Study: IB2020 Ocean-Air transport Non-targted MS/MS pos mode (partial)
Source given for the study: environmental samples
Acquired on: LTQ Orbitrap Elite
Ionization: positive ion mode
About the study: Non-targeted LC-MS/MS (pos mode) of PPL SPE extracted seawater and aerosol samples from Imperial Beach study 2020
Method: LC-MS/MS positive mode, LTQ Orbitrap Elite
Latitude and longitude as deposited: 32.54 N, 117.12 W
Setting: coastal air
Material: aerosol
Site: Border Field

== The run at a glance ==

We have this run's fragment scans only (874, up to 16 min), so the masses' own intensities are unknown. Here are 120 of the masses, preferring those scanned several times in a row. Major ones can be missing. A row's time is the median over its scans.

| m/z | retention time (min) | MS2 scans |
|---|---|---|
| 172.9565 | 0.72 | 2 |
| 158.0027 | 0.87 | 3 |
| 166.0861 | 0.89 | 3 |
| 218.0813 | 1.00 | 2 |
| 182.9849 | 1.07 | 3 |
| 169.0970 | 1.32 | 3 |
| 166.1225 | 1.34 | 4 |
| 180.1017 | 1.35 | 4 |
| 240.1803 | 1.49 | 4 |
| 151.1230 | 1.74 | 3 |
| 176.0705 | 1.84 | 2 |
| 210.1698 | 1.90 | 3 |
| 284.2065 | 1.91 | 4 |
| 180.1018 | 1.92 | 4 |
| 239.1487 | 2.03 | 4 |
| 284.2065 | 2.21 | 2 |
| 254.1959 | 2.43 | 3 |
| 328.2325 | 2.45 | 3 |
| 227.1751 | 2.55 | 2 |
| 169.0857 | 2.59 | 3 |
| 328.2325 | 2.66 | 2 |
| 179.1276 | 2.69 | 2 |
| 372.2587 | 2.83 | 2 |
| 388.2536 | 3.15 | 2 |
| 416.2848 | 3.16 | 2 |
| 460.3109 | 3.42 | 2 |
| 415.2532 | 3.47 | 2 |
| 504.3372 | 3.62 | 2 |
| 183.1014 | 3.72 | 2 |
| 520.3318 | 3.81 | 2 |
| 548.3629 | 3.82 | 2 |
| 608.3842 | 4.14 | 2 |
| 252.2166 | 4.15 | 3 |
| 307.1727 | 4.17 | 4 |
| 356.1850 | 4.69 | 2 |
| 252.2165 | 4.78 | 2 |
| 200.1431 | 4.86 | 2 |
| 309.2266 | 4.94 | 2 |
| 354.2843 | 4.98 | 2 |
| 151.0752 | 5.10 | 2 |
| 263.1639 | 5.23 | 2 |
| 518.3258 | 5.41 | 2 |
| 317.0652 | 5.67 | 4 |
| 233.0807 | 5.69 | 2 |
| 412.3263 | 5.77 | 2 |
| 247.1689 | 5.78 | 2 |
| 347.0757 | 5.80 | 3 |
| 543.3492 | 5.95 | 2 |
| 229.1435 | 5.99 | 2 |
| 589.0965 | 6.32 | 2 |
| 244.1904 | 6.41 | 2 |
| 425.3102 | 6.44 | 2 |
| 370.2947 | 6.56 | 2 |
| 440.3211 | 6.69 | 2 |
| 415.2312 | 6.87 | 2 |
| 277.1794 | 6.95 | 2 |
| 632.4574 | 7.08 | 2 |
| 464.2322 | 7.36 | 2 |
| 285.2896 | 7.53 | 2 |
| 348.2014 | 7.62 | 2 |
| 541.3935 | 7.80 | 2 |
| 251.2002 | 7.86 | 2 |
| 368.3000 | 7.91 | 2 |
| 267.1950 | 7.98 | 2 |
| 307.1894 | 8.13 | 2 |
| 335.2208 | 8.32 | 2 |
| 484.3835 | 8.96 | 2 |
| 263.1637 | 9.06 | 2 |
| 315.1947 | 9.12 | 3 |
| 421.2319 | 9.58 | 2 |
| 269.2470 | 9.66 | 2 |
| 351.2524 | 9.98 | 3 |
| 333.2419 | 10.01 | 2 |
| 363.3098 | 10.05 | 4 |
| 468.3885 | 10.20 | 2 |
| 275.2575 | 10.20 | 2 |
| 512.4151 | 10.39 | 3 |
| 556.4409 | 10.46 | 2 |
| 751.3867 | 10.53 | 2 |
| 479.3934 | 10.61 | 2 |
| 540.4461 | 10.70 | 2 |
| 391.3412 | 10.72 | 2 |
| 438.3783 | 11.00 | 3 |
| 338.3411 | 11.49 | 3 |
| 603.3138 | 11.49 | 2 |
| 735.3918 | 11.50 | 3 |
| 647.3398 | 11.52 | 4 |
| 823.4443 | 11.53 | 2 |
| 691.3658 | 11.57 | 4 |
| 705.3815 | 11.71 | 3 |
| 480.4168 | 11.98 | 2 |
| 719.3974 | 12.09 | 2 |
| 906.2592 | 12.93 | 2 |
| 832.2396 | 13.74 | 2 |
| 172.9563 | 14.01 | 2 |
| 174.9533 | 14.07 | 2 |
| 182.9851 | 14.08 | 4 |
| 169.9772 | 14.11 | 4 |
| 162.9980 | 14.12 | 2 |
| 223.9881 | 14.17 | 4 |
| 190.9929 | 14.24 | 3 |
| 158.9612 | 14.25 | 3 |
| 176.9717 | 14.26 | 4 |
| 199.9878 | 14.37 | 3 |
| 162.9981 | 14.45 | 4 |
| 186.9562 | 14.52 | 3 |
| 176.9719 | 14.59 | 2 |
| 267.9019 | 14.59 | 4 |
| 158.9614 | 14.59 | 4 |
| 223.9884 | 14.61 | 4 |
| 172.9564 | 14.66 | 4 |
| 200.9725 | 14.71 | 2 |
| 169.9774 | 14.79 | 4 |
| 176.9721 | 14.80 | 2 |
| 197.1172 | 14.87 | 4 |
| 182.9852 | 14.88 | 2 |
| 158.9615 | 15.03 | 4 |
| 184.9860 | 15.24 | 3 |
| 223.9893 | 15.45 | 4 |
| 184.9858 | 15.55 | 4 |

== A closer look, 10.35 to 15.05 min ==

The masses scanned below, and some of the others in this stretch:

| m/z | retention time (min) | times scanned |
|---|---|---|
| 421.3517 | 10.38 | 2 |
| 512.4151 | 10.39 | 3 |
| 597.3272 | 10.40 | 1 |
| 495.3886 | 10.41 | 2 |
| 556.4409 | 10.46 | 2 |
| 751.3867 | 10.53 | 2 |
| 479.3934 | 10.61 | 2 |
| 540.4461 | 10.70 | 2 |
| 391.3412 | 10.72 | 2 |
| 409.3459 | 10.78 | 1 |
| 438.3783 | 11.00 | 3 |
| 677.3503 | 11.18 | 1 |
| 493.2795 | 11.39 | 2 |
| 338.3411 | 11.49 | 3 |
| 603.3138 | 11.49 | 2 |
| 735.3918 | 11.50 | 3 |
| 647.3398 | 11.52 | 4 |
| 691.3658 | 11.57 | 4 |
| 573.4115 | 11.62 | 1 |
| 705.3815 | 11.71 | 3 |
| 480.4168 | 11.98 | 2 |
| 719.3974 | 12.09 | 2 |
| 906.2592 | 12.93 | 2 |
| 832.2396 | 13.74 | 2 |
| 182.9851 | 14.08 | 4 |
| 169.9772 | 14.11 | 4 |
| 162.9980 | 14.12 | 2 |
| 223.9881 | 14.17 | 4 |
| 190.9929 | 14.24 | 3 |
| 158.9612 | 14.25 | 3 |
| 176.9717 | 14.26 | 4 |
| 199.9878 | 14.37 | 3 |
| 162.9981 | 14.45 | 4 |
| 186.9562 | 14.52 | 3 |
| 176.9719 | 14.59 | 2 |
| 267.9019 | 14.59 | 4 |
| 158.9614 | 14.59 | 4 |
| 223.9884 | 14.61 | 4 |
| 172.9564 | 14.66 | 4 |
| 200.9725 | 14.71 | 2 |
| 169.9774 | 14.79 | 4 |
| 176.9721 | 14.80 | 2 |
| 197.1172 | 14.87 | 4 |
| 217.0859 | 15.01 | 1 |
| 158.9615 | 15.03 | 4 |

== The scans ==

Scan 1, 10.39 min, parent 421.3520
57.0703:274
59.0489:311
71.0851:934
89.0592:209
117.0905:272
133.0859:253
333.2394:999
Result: Ion formula probably C23H49O6+. Class: Organooxygen compounds.
Peak assignments: 57.0703 C4H9+; 59.0489 C3H7O+; 71.0851 C5H11+; 117.0905 C6H13O2+

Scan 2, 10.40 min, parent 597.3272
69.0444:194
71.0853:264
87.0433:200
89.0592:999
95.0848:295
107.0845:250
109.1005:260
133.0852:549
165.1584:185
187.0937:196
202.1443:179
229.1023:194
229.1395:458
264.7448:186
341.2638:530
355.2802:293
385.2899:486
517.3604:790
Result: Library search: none. No confident formula. Precursor loses HPO3 to 517.3604. By mass alone: 133.0852 C6H13O3+, 109.1005 C8H13+, 89.0592 C4H9O2+, 71.0853 C5H11+, 69.0444 C3H5N2+. Often a marker: 133.0852 (polyethylene glycol unit), 89.0592 (polyethylene glycol unit); isomers are possible.

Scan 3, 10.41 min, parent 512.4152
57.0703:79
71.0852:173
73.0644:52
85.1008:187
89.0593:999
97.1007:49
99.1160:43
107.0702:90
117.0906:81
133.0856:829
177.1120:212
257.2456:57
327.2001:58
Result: Tentatively Dodecylheptaglycol, CCCCCCCCCCCCOCCOCCOCCOCCOCCOCCOCCO or a related isomer (C26H54O8, [M+NH4]+). Class: Organooxygen compounds.
Peak assignments: 57.0703 C4H9+; 71.0852 C5H11+; 73.0644 C4H9O+; 85.1008 C6H13+; 89.0593 C4H9O2+; 97.1007 C7H13+; 99.1160 C7H15+; 107.0702 C4H11O3+; 117.0906 C6H13O2+; 133.0856 C6H13O3+; 177.1120 C8H17O4+; 327.2001 C14H31O8+ loss of C12H27N

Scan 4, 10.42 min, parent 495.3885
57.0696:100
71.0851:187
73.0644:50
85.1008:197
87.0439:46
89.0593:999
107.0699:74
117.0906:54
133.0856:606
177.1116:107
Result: Comes out with scan 3, and the two masses fit one molecule, C26H54O8, as [M+NH4]+ there and [M+H]+ here. Tentatively Dodecylheptaglycol, CCCCCCCCCCCCOCCOCCOCCOCCOCCOCCOCCO or a related isomer (C26H54O8, [M+H]+). Class: Organooxygen compounds.
Peak assignments: 57.0696 C4H9+; 71.0851 C5H11+; 73.0644 C4H9O+; 85.1008 C6H13+; 87.0439 C4H7O2+; 89.0593 C4H9O2+; 107.0699 C4H11O3+; 117.0906 C6H13O2+; 133.0856 C6H13O3+; 177.1116 C8H17O4+

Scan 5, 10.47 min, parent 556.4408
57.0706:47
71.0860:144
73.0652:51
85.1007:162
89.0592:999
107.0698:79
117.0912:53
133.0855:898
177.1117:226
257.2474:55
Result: Tentatively Octaethylene glycol monododecyl ether, CCCCCCCCCCCCOCCOCCOCCOCCOCCOCCOCCOCCO or a related isomer (C28H58O9, [M+NH4]+). Class: Organooxygen compounds.
Peak assignments: 57.0706 C4H9+; 71.0860 C5H11+; 73.0652 C4H9O+; 85.1007 C6H13+; 89.0592 C4H9O2+; 107.0698 C4H11O3+; 117.0912 C6H13O2+; 133.0855 C6H13O3+; 177.1117 C8H17O4+; 257.2474 C16H33O2+

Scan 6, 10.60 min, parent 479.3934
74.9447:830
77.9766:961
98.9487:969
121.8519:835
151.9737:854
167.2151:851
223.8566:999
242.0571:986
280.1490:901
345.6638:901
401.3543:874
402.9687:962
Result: Composition C26H55O7+; not identified further. A better scan would help confirm this.

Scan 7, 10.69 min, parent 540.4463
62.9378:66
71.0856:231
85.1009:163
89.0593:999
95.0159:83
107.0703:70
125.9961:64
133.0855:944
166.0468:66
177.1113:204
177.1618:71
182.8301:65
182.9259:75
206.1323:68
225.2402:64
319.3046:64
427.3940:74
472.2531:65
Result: Tentatively CCCCCCCCCCCCCCOCCOCCOCCOCCOCCOCCOCCO or a related isomer (C28H58O8, [M+NH4]+).
Peak assignments: 71.0856 C5H11+; 85.1009 C6H13+; 107.0703 C4H11O3+
Structure candidates for C28H58O8 [M+NH4]+, most likely first: 0.31 CCCCCCCCCCCCCCOCCOCCOCCOCCOCCOCCOCCO; 0.69 none of these

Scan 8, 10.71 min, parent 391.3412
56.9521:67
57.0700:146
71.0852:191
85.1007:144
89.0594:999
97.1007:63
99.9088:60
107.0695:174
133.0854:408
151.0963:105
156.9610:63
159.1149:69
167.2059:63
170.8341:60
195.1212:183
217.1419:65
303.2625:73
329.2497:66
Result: Tentatively 2-[2-[2-(2-tetradecoxyethoxy)ethoxy]ethoxy]ethanol, CCCCCCCCCCCCCCOCCOCCOCCOCCO or a related isomer (C22H46O5, [M+H]+). Class: Organooxygen compounds.
Peak assignments: 57.0700 C4H9+; 71.0852 C5H11+; 85.1007 C6H13+; 97.1007 C7H13+; 107.0695 C4H11O3+; 151.0963 C6H15O4+

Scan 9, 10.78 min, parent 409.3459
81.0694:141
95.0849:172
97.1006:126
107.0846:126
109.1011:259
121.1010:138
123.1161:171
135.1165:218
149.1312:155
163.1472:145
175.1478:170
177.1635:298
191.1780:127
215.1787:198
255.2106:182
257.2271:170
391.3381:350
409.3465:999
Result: Composition C29H45O+; not identified further.
Peak assignments: 81.0694 C6H9+; 95.0849 C7H11+; 97.1006 C7H13+; 107.0846 C8H11+; 109.1011 C8H13+; 121.1010 C9H13+; 123.1161 C9H15+; 135.1165 C10H15+; 149.1312 C11H17+; 163.1472 C12H19+; 175.1478 C13H19+; 177.1635 C13H21+; 215.1787 C16H23+ loss of C13H22O; 255.2106 C19H27+ loss of C10H18O; 409.3465 C29H45O+ (precursor)

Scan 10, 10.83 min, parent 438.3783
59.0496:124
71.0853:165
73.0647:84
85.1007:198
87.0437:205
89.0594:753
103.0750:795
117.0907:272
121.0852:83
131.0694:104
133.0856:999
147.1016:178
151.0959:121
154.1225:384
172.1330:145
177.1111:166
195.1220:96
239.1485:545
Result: Ion formula probably C23H52NO6+. Class: Organooxygen compounds.
Peak assignments: 59.0496 C3H7O+; 71.0853 C5H11+; 73.0647 C4H9O+; 85.1007 C6H13+; 87.0437 C4H7O2+; 103.0750 C5H11O2+; 117.0907 C6H13O2+; 121.0852 C5H13O3+; 131.0694 C6H11O3+; 147.1016 C7H15O3+; 151.0959 C6H15O4+; 154.1225 C9H16NO+; 172.1330 C9H18NO2+; 195.1220 C8H19O5+; 239.1485 C10H23O6+ loss of C13H29N

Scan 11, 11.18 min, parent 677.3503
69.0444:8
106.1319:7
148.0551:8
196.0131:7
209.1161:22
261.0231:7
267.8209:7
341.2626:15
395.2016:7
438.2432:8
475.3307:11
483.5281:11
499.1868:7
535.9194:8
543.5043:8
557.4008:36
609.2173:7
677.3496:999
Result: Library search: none. No confident formula. By mass alone: 69.0444 C3H5N2+.

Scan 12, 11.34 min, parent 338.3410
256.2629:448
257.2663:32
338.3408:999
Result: [M+H]+ of C22H43NO; probably N-cyclohexylhexadecanamide, CCCCCCCCCCCCCCCC(=O)NC1CCCCC1 or a near isomer. Class: Fatty Acyls.
Peak assignments: 256.2629 C16H34NO+ loss of C6H10; 338.3408 C22H44NO+ (precursor)

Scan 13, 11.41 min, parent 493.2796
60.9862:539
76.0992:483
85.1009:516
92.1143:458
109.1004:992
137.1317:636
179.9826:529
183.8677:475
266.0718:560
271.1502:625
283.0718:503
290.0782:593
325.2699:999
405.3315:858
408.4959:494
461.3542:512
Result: Ion formula probably C22H46NaO8S+. A better scan would help confirm this.

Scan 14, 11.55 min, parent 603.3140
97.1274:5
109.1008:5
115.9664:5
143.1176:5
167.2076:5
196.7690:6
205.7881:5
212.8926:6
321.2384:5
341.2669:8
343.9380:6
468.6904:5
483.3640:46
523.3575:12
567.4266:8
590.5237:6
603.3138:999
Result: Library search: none. No confident formula. Precursor loses SO3 to 523.3575. By mass alone: 143.1176 C7H15N2O+, 109.1008 C8H13+.

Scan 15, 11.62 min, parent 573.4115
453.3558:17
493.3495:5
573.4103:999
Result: Ion formula probably C30H62KO7+. This ion alone may not settle the call.

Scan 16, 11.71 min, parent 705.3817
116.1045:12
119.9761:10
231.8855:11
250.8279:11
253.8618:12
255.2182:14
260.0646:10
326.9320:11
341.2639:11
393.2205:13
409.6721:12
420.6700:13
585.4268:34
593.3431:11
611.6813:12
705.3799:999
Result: Ion formula probably C36H58NaO12+. A better scan would help confirm this.

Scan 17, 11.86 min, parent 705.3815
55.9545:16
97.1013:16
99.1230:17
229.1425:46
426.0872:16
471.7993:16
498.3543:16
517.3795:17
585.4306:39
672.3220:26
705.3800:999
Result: Ion formula probably C36H58NaO12+. A better scan would help confirm this.

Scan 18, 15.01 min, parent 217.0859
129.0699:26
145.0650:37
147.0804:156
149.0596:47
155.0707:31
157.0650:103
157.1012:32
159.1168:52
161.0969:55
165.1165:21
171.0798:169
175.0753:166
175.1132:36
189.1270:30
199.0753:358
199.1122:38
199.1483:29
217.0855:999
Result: Ion C13H13O3+, likely [M+H]+ of C13H12O3; structure open.
Peak assignments: 129.0699 C10H9+ loss of C3H4O3; 145.0650 C10H9O+ loss of C3H4O2; 147.0804 C10H11O+ loss of C3H2O2; 149.0596 C9H9O2+ loss of C4H4O; 157.0650 C11H9O+ loss of C2H4O2; 171.0798 C12H11O+ loss of CH2O2; 175.0753 C11H11O2+ loss of C2H2O; 199.0753 C13H11O2+ loss of H2O; 217.0855 C13H13O3+ (precursor)

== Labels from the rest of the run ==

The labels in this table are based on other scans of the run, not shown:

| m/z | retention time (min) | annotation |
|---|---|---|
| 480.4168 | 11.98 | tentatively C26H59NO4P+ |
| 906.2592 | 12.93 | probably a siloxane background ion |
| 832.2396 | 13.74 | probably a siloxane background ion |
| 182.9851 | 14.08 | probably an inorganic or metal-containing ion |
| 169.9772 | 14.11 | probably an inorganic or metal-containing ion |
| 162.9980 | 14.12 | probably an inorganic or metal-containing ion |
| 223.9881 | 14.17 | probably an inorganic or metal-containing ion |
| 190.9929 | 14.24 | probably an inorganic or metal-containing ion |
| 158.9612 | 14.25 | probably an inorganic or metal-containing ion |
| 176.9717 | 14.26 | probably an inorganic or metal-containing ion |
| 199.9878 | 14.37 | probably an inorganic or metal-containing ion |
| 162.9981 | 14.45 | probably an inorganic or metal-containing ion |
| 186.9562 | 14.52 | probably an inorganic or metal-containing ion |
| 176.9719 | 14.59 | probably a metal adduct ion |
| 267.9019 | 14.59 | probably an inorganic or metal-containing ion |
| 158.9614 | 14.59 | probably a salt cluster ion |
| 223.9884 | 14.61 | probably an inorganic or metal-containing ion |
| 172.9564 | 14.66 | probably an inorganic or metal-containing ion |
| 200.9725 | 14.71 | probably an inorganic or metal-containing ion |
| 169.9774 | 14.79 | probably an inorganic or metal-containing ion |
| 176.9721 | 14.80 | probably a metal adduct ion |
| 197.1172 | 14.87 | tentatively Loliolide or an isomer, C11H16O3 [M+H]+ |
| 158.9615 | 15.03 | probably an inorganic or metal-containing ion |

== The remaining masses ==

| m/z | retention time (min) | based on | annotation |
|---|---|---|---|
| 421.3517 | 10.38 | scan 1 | tentatively C23H49O6+ |
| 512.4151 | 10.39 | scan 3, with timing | probably [M+NH4]+ of the molecule that gives 495.3886 (tentatively Dodecylheptaglycol or an isomer), usually a lab contaminant |
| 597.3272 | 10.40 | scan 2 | unlabelled |
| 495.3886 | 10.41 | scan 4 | tentatively Dodecylheptaglycol or an isomer, C26H54O8 [M+H]+, usually a lab contaminant |
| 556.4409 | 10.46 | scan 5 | tentatively Octaethylene glycol monododecyl ether or an isomer, C28H58O9 [M+NH4]+, usually a lab contaminant |
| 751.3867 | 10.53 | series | likely a PEG-type polymer or detergent, in a series 44.026 Da apart in neutral mass |
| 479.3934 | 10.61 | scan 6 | probably C26H55O7+ |
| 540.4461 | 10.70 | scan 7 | tentatively CCCCCCCCCCCCCCOCCOCCOCCOCCOCCOCCOCCO or an isomer, C28H58O8 [M+NH4]+, usually a lab contaminant |
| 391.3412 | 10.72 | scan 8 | tentatively 2-[2-[2-(2-tetradecoxyethoxy)ethoxy]ethoxy]ethanol or an isomer, C22H46O5 [M+H]+, usually a lab contaminant |
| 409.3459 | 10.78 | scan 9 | C29H45O+ |
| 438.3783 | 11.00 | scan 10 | tentatively C23H52NO6+ |
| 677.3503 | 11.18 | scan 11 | unlabelled |
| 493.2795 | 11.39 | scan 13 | tentatively C22H46NaO8S+ |
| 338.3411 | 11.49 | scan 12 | likely N-cyclohexylhexadecanamide or an isomer, C22H43NO [M+H]+, usually a lab contaminant |
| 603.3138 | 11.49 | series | likely a PEG-type polymer or detergent, in a series 44.026 Da apart in neutral mass |
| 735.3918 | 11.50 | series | likely a PEG-type polymer or detergent, in a series 44.026 Da apart in neutral mass |
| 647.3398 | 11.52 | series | likely a PEG-type polymer or detergent, in a series 44.026 Da apart in neutral mass |
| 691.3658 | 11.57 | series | likely a PEG-type polymer or detergent, in a series 44.026 Da apart in neutral mass |
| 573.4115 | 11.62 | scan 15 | tentatively C30H62KO7+ |
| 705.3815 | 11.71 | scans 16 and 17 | tentatively C36H58NaO12+ |
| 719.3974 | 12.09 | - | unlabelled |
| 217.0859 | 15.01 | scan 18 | probably C13H12O3 [M+H]+ |

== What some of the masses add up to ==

- At 10.41 min, 2 masses probably come from one molecule, tentatively Dodecylheptaglycol or an isomer (C26H54O8), usually a lab contaminant: 495.3886 [M+H]+ and 512.4151 [M+NH4]+.